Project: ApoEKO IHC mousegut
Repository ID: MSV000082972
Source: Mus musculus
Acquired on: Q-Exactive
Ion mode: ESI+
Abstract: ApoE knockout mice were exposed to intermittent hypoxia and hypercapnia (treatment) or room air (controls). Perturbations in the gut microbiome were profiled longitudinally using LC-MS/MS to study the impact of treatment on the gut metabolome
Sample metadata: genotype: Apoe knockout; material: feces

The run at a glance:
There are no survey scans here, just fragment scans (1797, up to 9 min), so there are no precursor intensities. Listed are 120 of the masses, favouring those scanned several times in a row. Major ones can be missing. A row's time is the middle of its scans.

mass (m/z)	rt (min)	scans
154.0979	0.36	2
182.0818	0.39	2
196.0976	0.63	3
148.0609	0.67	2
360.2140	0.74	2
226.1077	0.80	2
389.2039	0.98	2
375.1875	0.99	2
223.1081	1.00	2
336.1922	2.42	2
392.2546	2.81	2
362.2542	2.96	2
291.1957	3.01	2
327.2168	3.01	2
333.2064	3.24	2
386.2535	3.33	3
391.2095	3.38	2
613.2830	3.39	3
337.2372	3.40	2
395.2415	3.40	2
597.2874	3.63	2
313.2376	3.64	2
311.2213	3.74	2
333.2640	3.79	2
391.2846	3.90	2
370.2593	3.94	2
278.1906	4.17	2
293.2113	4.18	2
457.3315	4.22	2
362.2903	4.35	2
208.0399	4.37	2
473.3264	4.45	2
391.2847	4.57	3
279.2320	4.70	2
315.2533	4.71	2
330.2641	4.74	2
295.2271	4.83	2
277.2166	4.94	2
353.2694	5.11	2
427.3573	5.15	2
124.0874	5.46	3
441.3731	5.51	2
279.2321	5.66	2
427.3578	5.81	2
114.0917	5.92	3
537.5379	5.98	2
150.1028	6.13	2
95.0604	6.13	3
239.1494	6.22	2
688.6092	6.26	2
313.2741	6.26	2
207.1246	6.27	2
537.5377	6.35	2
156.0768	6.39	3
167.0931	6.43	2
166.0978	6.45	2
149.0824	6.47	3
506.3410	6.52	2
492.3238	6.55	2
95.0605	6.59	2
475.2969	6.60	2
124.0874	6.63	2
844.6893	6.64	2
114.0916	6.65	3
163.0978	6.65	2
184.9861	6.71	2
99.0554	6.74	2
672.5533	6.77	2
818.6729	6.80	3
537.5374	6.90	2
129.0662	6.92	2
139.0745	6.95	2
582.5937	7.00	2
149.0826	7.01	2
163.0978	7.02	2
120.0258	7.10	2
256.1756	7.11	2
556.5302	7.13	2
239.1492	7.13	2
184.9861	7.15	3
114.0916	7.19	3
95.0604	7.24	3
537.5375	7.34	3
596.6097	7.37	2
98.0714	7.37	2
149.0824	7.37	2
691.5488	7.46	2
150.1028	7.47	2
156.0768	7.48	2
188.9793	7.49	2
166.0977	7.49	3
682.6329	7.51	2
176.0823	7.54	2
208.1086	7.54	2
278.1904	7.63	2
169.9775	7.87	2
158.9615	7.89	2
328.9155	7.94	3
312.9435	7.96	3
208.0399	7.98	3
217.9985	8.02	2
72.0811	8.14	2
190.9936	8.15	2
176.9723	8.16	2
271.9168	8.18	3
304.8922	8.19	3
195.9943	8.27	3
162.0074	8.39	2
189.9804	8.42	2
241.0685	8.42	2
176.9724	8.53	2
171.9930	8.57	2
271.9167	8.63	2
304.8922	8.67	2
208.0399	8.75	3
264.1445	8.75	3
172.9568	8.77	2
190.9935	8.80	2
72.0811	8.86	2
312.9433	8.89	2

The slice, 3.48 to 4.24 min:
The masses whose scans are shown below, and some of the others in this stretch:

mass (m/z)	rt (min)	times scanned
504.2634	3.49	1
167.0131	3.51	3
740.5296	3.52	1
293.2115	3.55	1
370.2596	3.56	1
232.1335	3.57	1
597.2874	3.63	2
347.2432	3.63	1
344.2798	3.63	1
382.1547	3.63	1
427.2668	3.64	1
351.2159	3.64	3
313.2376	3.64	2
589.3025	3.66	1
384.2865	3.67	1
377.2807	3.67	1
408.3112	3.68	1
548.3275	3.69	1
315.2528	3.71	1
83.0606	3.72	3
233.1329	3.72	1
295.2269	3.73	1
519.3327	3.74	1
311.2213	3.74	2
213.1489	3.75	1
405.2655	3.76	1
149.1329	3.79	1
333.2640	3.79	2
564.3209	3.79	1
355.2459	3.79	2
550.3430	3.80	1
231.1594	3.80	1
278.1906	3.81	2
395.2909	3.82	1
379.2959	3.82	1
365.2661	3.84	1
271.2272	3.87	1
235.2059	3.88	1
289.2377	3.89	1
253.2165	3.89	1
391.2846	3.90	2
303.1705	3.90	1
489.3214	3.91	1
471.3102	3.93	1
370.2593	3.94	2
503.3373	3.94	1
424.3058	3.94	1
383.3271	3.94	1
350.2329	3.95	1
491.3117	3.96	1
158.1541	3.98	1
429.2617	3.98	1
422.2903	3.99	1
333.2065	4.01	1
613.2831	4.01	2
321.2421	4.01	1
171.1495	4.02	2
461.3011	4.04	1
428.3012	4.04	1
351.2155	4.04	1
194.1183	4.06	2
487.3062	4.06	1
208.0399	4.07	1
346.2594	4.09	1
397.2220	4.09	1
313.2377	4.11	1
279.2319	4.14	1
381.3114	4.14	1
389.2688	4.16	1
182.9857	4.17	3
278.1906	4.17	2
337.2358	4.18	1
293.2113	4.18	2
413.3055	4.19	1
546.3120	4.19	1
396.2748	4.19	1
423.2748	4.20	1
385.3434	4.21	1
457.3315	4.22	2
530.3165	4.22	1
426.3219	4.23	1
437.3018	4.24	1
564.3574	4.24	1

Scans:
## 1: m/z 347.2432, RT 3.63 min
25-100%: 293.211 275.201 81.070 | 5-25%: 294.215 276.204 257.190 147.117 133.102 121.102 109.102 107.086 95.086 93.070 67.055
Likely formula C18H34O6 ([M+H]+, ion C18H35O6+). Likely class: Fatty Acyls.
Peak formulas, by exact mass: m/z 67.055 C5H7+ | m/z 81.070 C6H9+ | m/z 93.070 C7H9+ | m/z 95.086 C7H11+ | m/z 107.086 C8H11+ | m/z 109.102 C8H13+ | m/z 133.102 C10H13+ | m/z 147.117 C11H15+ | m/z 257.190 C18H25O+ | m/z 275.201 C18H27O2+ | m/z 293.211 C18H29O3+

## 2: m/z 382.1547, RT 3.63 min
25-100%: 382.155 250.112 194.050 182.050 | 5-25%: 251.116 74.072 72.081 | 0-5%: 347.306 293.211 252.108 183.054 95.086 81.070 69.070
Likely CSc1nc(NCC=C(C)C)c2ncn(C3OC(CO)C(O)C3O)c2n1 (C16H23N5O4S, [M+H]+). Likely class: Purine nucleosides.
Peak formulas, by exact mass: m/z 72.081 C4H10N+ | m/z 182.050 C6H8N5S+ | m/z 194.050 C7H8N5S+ | m/z 250.112 C11H16N5S+ (piece *n1cnc2c(NCC=C(C)C)nc(SC)nc21) | m/z 382.155 C16H24N5O4S+ (precursor)
Candidates for C16H23N5O4S [M+H]+, with the chance of each: CSc1nc(NCC=C(C)C)c2ncn(C3OC(CO)C(O)C3O)c2n1 0.73 | something else 0.27

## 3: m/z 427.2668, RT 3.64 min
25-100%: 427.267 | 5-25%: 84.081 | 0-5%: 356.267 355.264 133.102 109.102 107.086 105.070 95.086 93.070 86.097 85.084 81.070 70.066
By mass alone: 133.102 C10H13+, 109.102 C8H13+, 107.086 C8H11+, 105.070 C8H9+, 95.086 C7H11+, 93.070 C7H9+, 86.097 C5H12N+, 84.081 C5H10N+, 81.070 C6H9+, 70.066 C4H8N+. No confident formula. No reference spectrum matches.

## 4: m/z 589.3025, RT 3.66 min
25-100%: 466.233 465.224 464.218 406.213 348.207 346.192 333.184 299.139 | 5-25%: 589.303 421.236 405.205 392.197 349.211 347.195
Likely formula C33H40N4O6 ([M+H]+, ion C33H41N4O6+).
Peak formulas, by exact mass: m/z 299.139 C17H19N2O3+ | m/z 333.184 C21H23N3O+• | m/z 346.192 C22H24N3O+ | m/z 348.207 C22H26N3O+ | m/z 392.197 C23H26N3O3+ | m/z 406.213 C24H28N3O3+ | m/z 421.236 C25H31N3O3+• | m/z 464.218 C26H30N3O5+ | m/z 466.233 C26H32N3O5+ | m/z 589.303 C33H41N4O6+ (precursor)
Candidates for C33H40N4O6 [M+H]+, with the chance of each: CC=C1C(=CC2=NC(=Cc3[nH]c(CC4NC(=O)C(CC)=C4C)c(C)c3CCC(=O)O)C(CCC(=O)O)=C2C)NC(=O)C1C (in silico) 0.13 | something else 0.87

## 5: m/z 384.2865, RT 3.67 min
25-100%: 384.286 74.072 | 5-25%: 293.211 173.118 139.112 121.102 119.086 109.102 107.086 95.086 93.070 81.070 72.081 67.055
By mass alone: 173.118 C9H17O3+, 139.112 C9H15O+, 119.086 C9H11+, 109.102 C8H13+, 107.086 C8H11+, 95.086 C7H11+, 93.070 C7H9+, 81.070 C6H9+, 74.072 C2H8N3+, 72.081 C4H10N+, 67.055 C5H7+. Formula candidates: C20H38N3O4+, score 0.46. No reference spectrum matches.

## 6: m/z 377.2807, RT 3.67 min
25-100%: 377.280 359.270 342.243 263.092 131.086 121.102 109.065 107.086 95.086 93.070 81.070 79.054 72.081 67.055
Best ion formula, uncertain: C22H37N2O3+.
Peak formulas, by exact mass: m/z 67.055 C5H7+ | m/z 72.081 C4H10N+ | m/z 79.054 C6H7+ | m/z 81.070 C6H9+ | m/z 93.070 C7H9+ | m/z 95.086 C7H11+ | m/z 107.086 C8H11+ | m/z 109.065 C7H9O+ | m/z 131.086 C10H11+ | m/z 342.243 C22H32NO2+ | m/z 359.270 C22H35N2O2+ | m/z 377.280 C22H37N2O3+ (precursor)

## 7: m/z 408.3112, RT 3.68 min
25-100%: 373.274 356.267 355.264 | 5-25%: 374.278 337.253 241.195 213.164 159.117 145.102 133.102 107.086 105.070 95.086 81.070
Tentatively 7alpha-hydroxy-3-oxo-5beta-cholan-24-oate, CC(CCC(=O)O)C1CCC2C3C(O)CC4CC(=O)CCC4(C)C3CCC12C or a related isomer (C24H38O4, [M+NH4]+). Likely class: Steroids and steroid derivatives.
Peak formulas, by exact mass: m/z 81.070 C6H9+ | m/z 95.086 C7H11+ | m/z 105.070 C8H9+ | m/z 107.086 C8H11+ | m/z 133.102 C10H13+ | m/z 145.102 C11H13+ | m/z 159.117 C12H15+ | m/z 213.164 C16H21+ | m/z 337.253 C24H33O+ | m/z 355.264 C24H35O2+ | m/z 373.274 C24H37O3+

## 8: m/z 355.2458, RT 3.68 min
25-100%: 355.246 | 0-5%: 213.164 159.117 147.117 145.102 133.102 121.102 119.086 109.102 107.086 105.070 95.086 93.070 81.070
Likely formula C18H36O5 ([M+Na]+, ion C18H36NaO5+). Likely class: Fatty Acyls. This ion alone may not settle the call.
Peak formulas, by exact mass: m/z 81.070 C6H9+ | m/z 93.070 C7H9+ | m/z 95.086 C7H11+ | m/z 105.070 C8H9+ | m/z 107.086 C8H11+ | m/z 109.102 C8H13+ | m/z 119.086 C9H11+ | m/z 133.102 C10H13+ | m/z 145.102 C11H13+ | m/z 147.117 C11H15+ | m/z 159.117 C12H15+ | m/z 213.164 C16H21+ | m/z 355.246 C18H36NaO5+ (precursor)

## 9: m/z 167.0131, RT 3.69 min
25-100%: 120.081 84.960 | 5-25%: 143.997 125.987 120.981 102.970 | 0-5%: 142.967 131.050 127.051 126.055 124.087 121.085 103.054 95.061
Reads as calcium adduct ion (CaC5H7N2O2+).

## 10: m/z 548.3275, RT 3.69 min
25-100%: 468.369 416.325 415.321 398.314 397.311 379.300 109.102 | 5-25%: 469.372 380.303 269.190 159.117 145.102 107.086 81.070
Best ion formula, uncertain: C27H50NO8S+.

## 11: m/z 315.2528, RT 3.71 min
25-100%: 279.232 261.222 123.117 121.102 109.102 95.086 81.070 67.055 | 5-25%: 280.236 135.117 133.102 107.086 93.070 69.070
Tentatively the lipid FA 18:1;O2 (C18H34O4, [M+H]+).
Peak formulas, by exact mass: m/z 67.055 C5H7+ | m/z 69.070 C5H9+ | m/z 81.070 C6H9+ | m/z 93.070 C7H9+ | m/z 95.086 C7H11+ | m/z 107.086 C8H11+ | m/z 109.102 C8H13+ | m/z 123.117 C9H15+ | m/z 133.102 C10H13+ | m/z 135.117 C10H15+ | m/z 261.222 C18H29O+ | m/z 279.232 C18H31O2+

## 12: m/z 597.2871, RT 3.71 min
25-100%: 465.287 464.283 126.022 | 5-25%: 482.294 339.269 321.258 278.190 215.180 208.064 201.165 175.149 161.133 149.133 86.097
Ion formula C26H49N2O9S2+; adduct and structure open.

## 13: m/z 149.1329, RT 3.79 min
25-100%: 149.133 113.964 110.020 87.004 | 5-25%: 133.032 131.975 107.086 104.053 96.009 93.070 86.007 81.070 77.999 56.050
Ion formula C11H17+; adduct and structure open. Possibly formed in the source. Some main peaks are unassigned, so the spectrum may be mixed.

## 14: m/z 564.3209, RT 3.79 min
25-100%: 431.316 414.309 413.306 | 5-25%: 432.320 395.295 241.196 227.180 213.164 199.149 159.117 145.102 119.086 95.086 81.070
Likely formula C27H46O9S ([M+NH4]+, ion C27H50NO9S+).

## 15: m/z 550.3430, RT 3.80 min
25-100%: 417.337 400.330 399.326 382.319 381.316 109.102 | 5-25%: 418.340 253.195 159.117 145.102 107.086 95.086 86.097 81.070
Likely formula C27H48O8S ([M+NH4]+, ion C27H52NO8S+).

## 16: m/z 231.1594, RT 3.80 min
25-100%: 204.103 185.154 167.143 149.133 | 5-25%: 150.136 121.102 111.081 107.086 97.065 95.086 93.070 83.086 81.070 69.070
Likely formula C12H22O4 ([M+H]+, ion C12H23O4+).
Peak formulas, by exact mass: m/z 69.070 C5H9+ | m/z 81.070 C6H9+ | m/z 83.086 C6H11+ | m/z 93.070 C7H9+ | m/z 95.086 C7H11+ | m/z 97.065 C6H9O+ | m/z 107.086 C8H11+ | m/z 111.081 C7H11O+ | m/z 149.133 C11H17+ | m/z 167.143 C11H19O+ | m/z 185.154 C11H21O2+

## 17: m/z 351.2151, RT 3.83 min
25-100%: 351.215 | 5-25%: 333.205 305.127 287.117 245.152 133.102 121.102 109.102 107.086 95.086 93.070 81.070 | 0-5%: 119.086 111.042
Neutral losses: H2O to 333.205. By mass alone: 133.102 C10H13+, 119.086 C9H11+, 109.102 C8H13+, 107.086 C8H11+, 95.086 C7H11+, 93.070 C7H9+, 81.070 C6H9+. No confident formula. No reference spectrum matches.

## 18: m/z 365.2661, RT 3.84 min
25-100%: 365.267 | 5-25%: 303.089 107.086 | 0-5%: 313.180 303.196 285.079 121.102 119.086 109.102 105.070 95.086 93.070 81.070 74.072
By mass alone: 119.086 C9H11+, 109.102 C8H13+, 107.086 C8H11+, 105.070 C8H9+, 95.086 C7H11+, 93.070 C7H9+, 81.070 C6H9+, 74.072 C2H8N3+. No confident formula. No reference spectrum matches.

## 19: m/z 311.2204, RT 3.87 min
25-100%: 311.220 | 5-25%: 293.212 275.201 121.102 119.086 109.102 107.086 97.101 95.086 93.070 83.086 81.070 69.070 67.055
By mass alone: 119.086 C9H11+, 109.102 C8H13+, 107.086 C8H11+, 97.101 C7H13+, 95.086 C7H11+, 93.070 C7H9+, 83.086 C6H11+, 81.070 C6H9+, 69.070 C5H9+, 67.055 C5H7+. No confident formula. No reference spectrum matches.

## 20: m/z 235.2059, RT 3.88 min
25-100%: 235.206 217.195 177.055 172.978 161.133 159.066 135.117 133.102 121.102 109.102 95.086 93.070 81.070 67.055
Neutral losses: H2O to 217.195. By mass alone: 161.133 C12H17+, 135.117 C10H15+, 133.102 C10H13+, 109.102 C8H13+, 95.086 C7H11+, 93.070 C7H9+, 81.070 C6H9+, 67.055 C5H7+. No confident formula. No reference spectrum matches.

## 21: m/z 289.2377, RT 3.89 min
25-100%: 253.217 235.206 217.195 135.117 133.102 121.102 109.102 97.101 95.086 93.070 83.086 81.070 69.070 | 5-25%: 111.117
Likely formula C16H32O4 ([M+H]+, ion C16H33O4+). Likely class: Fatty Acyls.
Peak formulas, by exact mass: m/z 69.070 C5H9+ | m/z 81.070 C6H9+ | m/z 83.086 C6H11+ | m/z 93.070 C7H9+ | m/z 95.086 C7H11+ | m/z 97.101 C7H13+ | m/z 109.102 C8H13+ | m/z 111.117 C8H15+ | m/z 133.102 C10H13+ | m/z 135.117 C10H15+ | m/z 217.195 C16H25+ | m/z 235.206 C16H27O+ | m/z 253.217 C16H29O2+
Candidates for C16H32O4 [M+H]+, with the chance of each: 10,16-dihydroxyhexadecanoic acid, O=C(O)CCCCCCCCC(O)CCCCCCO 0.13 | 9,16-dihydroxy-palmitic acid, O=C(O)CCCCCCCC(O)CCCCCCCO 0.05 | 11,16-dihydroxyhexadecanoic acid, O=C(O)CCCCCCCCCC(O)CCCCCO 0.03 | something else 0.79

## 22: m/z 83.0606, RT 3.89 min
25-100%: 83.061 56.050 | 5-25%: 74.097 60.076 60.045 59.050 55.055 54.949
Tentatively Fomepizole, Cc1cn[nH]c1 (C4H6N2, [M+H]+). Likely class: Azoles.
Peak formulas, by exact mass: m/z 56.050 C3H6N+ | m/z 83.061 C4H7N2+ (precursor)
Candidates for C4H6N2 [M+H]+, with the chance of each: Fomepizole, Cc1cn[nH]c1 0.62 | 4-methylimidazole, Cc1cnc[nH]1 0.06 | something else 0.32

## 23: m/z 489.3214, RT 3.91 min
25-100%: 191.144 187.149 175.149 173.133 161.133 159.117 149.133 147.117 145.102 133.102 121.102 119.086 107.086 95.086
By mass alone: 173.133 C13H17+, 161.133 C12H17+, 159.117 C12H15+, 149.133 C11H17+, 147.117 C11H15+, 145.102 C11H13+, 133.102 C10H13+, 119.086 C9H11+, 107.086 C8H11+, 95.086 C7H11+. No confident formula. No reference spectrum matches.

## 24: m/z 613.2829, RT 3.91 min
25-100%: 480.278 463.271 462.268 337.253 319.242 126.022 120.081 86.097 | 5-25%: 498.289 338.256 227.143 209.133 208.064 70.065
Ion formula C26H49N2O10S2+; adduct and structure open.
Peak formulas, by exact mass: m/z 70.065 C4H8N+ | m/z 86.097 C5H12N+ | m/z 120.081 C8H10N+ | m/z 126.022 C2H8NO3S+ | m/z 208.064 C7H14NO4S+ | m/z 227.143 C16H19O+

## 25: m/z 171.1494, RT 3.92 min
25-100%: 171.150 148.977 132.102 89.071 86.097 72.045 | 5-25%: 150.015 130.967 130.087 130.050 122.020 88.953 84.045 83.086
Likely formula C9H18N2O ([M+H]+, ion C9H19N2O+). A better scan would help confirm this.
Peak formulas, by exact mass: m/z 72.045 C3H6NO+ | m/z 83.086 C6H11+ | m/z 84.045 C4H6NO+ | m/z 86.097 C5H12N+ | m/z 89.071 C3H9N2O+ | m/z 171.150 C9H19N2O+ (precursor)

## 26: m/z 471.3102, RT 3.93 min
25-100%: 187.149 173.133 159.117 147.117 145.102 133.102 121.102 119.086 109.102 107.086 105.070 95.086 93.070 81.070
By mass alone: 173.133 C13H17+, 159.117 C12H15+, 147.117 C11H15+, 145.102 C11H13+, 133.102 C10H13+, 119.086 C9H11+, 109.102 C8H13+, 107.086 C8H11+, 105.070 C8H9+, 95.086 C7H11+, 93.070 C7H9+, 81.070 C6H9+. No confident formula. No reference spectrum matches.

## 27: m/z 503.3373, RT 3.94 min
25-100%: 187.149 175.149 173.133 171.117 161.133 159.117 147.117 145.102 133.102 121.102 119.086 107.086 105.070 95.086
By mass alone: 173.133 C13H17+, 171.117 C13H15+, 161.133 C12H17+, 159.117 C12H15+, 147.117 C11H15+, 145.102 C11H13+, 133.102 C10H13+, 119.086 C9H11+, 107.086 C8H11+, 105.070 C8H9+, 95.086 C7H11+. No confident formula. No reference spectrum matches.

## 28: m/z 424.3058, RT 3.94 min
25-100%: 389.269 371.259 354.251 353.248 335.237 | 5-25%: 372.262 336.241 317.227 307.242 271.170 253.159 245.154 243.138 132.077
Tentatively 7-Ketodeoxycholic acid, CC(CCC(=O)O)C1CCC2C3C(=O)CC4CC(O)CCC4(C)C3CC(O)C12C (C24H38O5, [M+NH4]+). Likely class: Steroids and steroid derivatives.
Peak formulas, by exact mass: m/z 307.242 C23H31+ | m/z 335.237 C24H31O+ | m/z 353.248 C24H33O2+ | m/z 371.259 C24H35O3+ | m/z 389.269 C24H37O4+
Candidates for C24H38O5 [M+NH4]+, with the chance of each: 7-Ketodeoxycholic acid, CC(CCC(=O)O)C1CCC2C3C(=O)CC4CC(O)CCC4(C)C3CC(O)C12C 0.64 | something else 0.36

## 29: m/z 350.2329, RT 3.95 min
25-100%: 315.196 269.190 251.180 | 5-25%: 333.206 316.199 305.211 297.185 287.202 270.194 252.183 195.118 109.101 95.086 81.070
Tentatively CC(C)(O)c1ccc2c(c1)C(O)CC1C(C)(C(=O)O)CCCC21C or a related isomer (C20H28O4, [M+NH4]+).
Peak formulas, by exact mass: m/z 81.070 C6H9+ | m/z 95.086 C7H11+ | m/z 109.101 C8H13+ | m/z 251.180 C19H23+ | m/z 269.190 C19H25O+ | m/z 287.202 C19H27O2+ | m/z 297.185 C20H25O2+ | m/z 305.211 C19H29O3+ | m/z 315.196 C20H27O3+ | m/z 333.206 C20H29O4+
Candidates for C20H28O4 [M+NH4]+, with the chance of each: CC(C)(O)c1ccc2c(c1)C(O)CC1C(C)(C(=O)O)CCCC21C 0.28 | CC(CO)c1ccc2c(c1)C(O)CC1C(C)(C(=O)O)CCCC21C 0.12 | 1beta,7beta-Dihydroxydehydroabietic acid, CC(C)c1ccc2c(c1)C(O)CC1C(C)(C(=O)O)CCC(O)C21C 0.05 | CC(C)(O)c1ccc2c(c1)CCC1C(C)(C(=O)O)CCC(O)C21C 0.03 | CC(O)(CO)c1ccc2c(c1)CCC1C(C)(C(=O)O)CCCC21C 0.03 | something else 0.49

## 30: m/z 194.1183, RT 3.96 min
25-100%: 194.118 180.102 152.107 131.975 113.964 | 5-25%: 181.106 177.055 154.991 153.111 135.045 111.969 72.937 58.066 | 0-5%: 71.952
Tentatively fusaric acid methyl ester, CCCCc1ccc(C(=O)OC)nc1 (C11H15NO2, [M+H]+). Likely class: Pyridines and derivatives. A better scan would help confirm this.
Peak formulas, by exact mass: m/z 58.066 C3H8N+ | m/z 135.045 C8H7O2+ | m/z 152.107 C9H14NO+ | m/z 180.102 C10H14NO2+ | m/z 194.118 C11H16NO2+ (precursor)
Candidates for C11H15NO2 [M+H]+, with the chance of each: fusaric acid methyl ester, CCCCc1ccc(C(=O)OC)nc1 0.50 | something else 0.50

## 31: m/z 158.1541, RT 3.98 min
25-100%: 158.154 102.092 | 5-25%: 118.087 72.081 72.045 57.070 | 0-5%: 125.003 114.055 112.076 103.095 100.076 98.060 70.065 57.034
Likely formula C9H19NO ([M+H]+, ion C9H20NO+).
Peak formulas, by exact mass: m/z 57.034 C3H5O+ | m/z 57.070 C4H9+ | m/z 70.065 C4H8N+ | m/z 72.045 C3H6NO+ | m/z 72.081 C4H10N+ | m/z 100.076 C5H10NO+ | m/z 102.092 C5H12NO+ | m/z 158.154 C9H20NO+ (precursor)

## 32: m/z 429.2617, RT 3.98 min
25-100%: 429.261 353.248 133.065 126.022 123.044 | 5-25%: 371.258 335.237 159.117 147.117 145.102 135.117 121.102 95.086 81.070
Comes out with scan 28, and the two masses fit one molecule, C24H38O5, as [M+NH4]+ there and [M+Na]+ here. The ion is then C24H38NaO5+.
Peak formulas, by exact mass: m/z 81.070 C6H9+ | m/z 95.086 C7H11+ | m/z 123.044 C7H7O2+ | m/z 133.065 C9H9O+ | m/z 135.117 C10H15+ | m/z 145.102 C11H13+ | m/z 147.117 C11H15+ | m/z 159.117 C12H15+ | m/z 335.237 C24H31O+ | m/z 353.248 C24H33O2+ | m/z 371.258 C24H35O3+ | m/z 429.261 C24H38NaO5+ (precursor)

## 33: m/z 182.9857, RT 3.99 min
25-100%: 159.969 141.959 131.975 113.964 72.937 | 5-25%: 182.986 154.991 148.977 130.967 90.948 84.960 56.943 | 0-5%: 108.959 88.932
Likely inorganic or metal-containing ion.

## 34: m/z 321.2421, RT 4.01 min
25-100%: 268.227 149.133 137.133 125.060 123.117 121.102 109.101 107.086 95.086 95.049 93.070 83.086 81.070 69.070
Likely formula C20H32O3 ([M+H]+, ion C20H33O3+). A better scan would help confirm this.
Peak formulas, by exact mass: m/z 69.070 C5H9+ | m/z 81.070 C6H9+ | m/z 83.086 C6H11+ | m/z 93.070 C7H9+ | m/z 95.049 C6H7O+ | m/z 95.086 C7H11+ | m/z 107.086 C8H11+ | m/z 109.101 C8H13+ | m/z 123.117 C9H15+ | m/z 125.060 C7H9O2+ | m/z 137.133 C10H17+ | m/z 149.133 C11H17+

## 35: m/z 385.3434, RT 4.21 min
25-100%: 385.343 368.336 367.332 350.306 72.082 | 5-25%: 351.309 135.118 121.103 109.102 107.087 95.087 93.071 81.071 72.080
Neutral losses: H2O to 367.332, H2O + NH3 to 350.306. No confident formula. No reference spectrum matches.

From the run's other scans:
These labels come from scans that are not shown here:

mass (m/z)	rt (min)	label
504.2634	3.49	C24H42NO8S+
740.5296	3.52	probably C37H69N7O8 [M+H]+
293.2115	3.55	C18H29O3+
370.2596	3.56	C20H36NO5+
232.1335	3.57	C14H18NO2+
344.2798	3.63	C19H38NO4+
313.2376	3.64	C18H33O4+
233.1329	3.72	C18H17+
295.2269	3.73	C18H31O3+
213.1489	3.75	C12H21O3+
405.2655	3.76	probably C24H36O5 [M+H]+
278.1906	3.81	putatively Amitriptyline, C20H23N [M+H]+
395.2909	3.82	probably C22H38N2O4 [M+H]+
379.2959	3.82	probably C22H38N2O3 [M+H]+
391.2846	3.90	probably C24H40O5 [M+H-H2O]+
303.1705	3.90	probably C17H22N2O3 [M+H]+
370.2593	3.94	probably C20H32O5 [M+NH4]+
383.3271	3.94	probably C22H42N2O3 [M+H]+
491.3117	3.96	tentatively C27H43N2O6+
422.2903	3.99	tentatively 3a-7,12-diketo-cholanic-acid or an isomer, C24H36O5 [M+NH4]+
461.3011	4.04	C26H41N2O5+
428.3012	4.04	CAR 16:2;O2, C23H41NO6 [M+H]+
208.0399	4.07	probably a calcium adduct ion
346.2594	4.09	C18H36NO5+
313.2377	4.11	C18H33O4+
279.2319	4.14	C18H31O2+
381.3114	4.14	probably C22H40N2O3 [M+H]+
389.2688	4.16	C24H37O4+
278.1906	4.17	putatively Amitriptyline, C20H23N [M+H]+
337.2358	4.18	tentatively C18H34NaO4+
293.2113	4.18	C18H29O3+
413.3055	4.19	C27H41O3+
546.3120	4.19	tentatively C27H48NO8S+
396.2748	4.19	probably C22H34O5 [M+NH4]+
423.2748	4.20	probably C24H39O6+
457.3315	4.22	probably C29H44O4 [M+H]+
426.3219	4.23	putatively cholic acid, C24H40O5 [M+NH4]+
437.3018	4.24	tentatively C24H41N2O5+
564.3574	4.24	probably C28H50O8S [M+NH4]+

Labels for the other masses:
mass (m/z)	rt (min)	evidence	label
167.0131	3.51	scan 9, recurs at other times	probably a calcium adduct ion (perhaps background, or a peak's tail)
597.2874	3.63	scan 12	probably C26H49N2O9S2+
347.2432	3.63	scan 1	probably C18H34O6 [M+H]+
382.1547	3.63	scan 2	likely CSc1nc(NCC=C(C)C)c2ncn(C3OC(CO)C(O)C3O)c2n1, C16H23N5O4S [M+H]+
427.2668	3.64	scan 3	no label
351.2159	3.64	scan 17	no label
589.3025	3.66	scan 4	probably C33H40N4O6 [M+H]+
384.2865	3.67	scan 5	no label
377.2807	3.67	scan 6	tentatively C22H37N2O3+
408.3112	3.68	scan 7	tentatively 7alpha-hydroxy-3-oxo-5beta-cholan-24-oate or an isomer, C24H38O4 [M+NH4]+
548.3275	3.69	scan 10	tentatively C27H50NO8S+
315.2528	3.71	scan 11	tentatively FA 18:1;O2, C18H34O4 [M+H]+
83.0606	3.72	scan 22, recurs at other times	tentatively Fomepizole, C4H6N2 [M+H]+ (perhaps background, or a peak's tail)
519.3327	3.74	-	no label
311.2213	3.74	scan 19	no label
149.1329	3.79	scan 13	probably C11H17+ (the spectrum may be mixed)
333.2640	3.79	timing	probably [M+H]+ of the molecule that gives 355.2459 (C18H36O5)
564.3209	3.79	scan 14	probably C27H46O9S [M+NH4]+
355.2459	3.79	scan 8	probably C18H36O5 [M+Na]+
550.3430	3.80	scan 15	probably C27H48O8S [M+NH4]+
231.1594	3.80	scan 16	probably C12H22O4 [M+H]+
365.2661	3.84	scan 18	no label
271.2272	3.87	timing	probably [M+H-H2O]+ of the molecule that gives 289.2377 (C16H32O4)
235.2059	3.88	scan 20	no label
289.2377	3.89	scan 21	probably C16H32O4 [M+H]+
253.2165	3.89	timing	probably [M+H-2H2O]+ of the molecule that gives 289.2377 (C16H32O4)
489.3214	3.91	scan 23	no label
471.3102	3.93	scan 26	no label
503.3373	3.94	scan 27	no label
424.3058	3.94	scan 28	tentatively 7-Ketodeoxycholic acid, C24H38O5 [M+NH4]+
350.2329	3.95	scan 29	tentatively CC(C)(O)c1ccc2c(c1)C(O)CC1C(C)(C(=O)O)CCCC21C or an isomer, C20H28O4 [M+NH4]+
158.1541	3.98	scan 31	probably C9H19NO [M+H]+
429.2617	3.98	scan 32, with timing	probably [M+Na]+ of the molecule that gives 424.3058 (tentatively 7-Ketodeoxycholic acid)
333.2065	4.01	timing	probably [M+H]+ of the molecule that gives 350.2329 (C20H28O4)
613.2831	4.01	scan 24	C26H49N2O10S2+
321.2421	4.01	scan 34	probably C20H32O3 [M+H]+
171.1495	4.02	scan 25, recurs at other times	probably C9H18N2O [M+H]+ (perhaps background, or a peak's tail)
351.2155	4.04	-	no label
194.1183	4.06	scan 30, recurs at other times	tentatively fusaric acid methyl ester, C11H15NO2 [M+H]+ (perhaps background, or a peak's tail)
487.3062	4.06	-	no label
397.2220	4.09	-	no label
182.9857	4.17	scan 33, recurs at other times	probably an inorganic or metal-containing ion (perhaps background, or a peak's tail)
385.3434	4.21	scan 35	no label
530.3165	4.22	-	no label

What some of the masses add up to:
- At 3.79 min, 2 masses probably come from one molecule, C18H36O5: 355.2459 [M+Na]+ and 333.2640 [M+H]+.
- At 3.89 min, 3 masses probably come from one molecule, C16H32O4: 289.2377 [M+H]+, 271.2272 [M+H-H2O]+ and 253.2165 [M+H-2H2O]+.
- At 3.94 min, 2 masses probably come from one molecule, tentatively 7-Ketodeoxycholic acid (C24H38O5): 424.3058 [M+NH4]+ and 429.2617 [M+Na]+.
- At 3.95 min, 2 masses probably come from one molecule, tentatively CC(C)(O)c1ccc2c(c1)C(O)CC1C(C)(C(=O)O)CCCC21C or an isomer (C20H28O4): 350.2329 [M+NH4]+ and 333.2065 [M+H]+.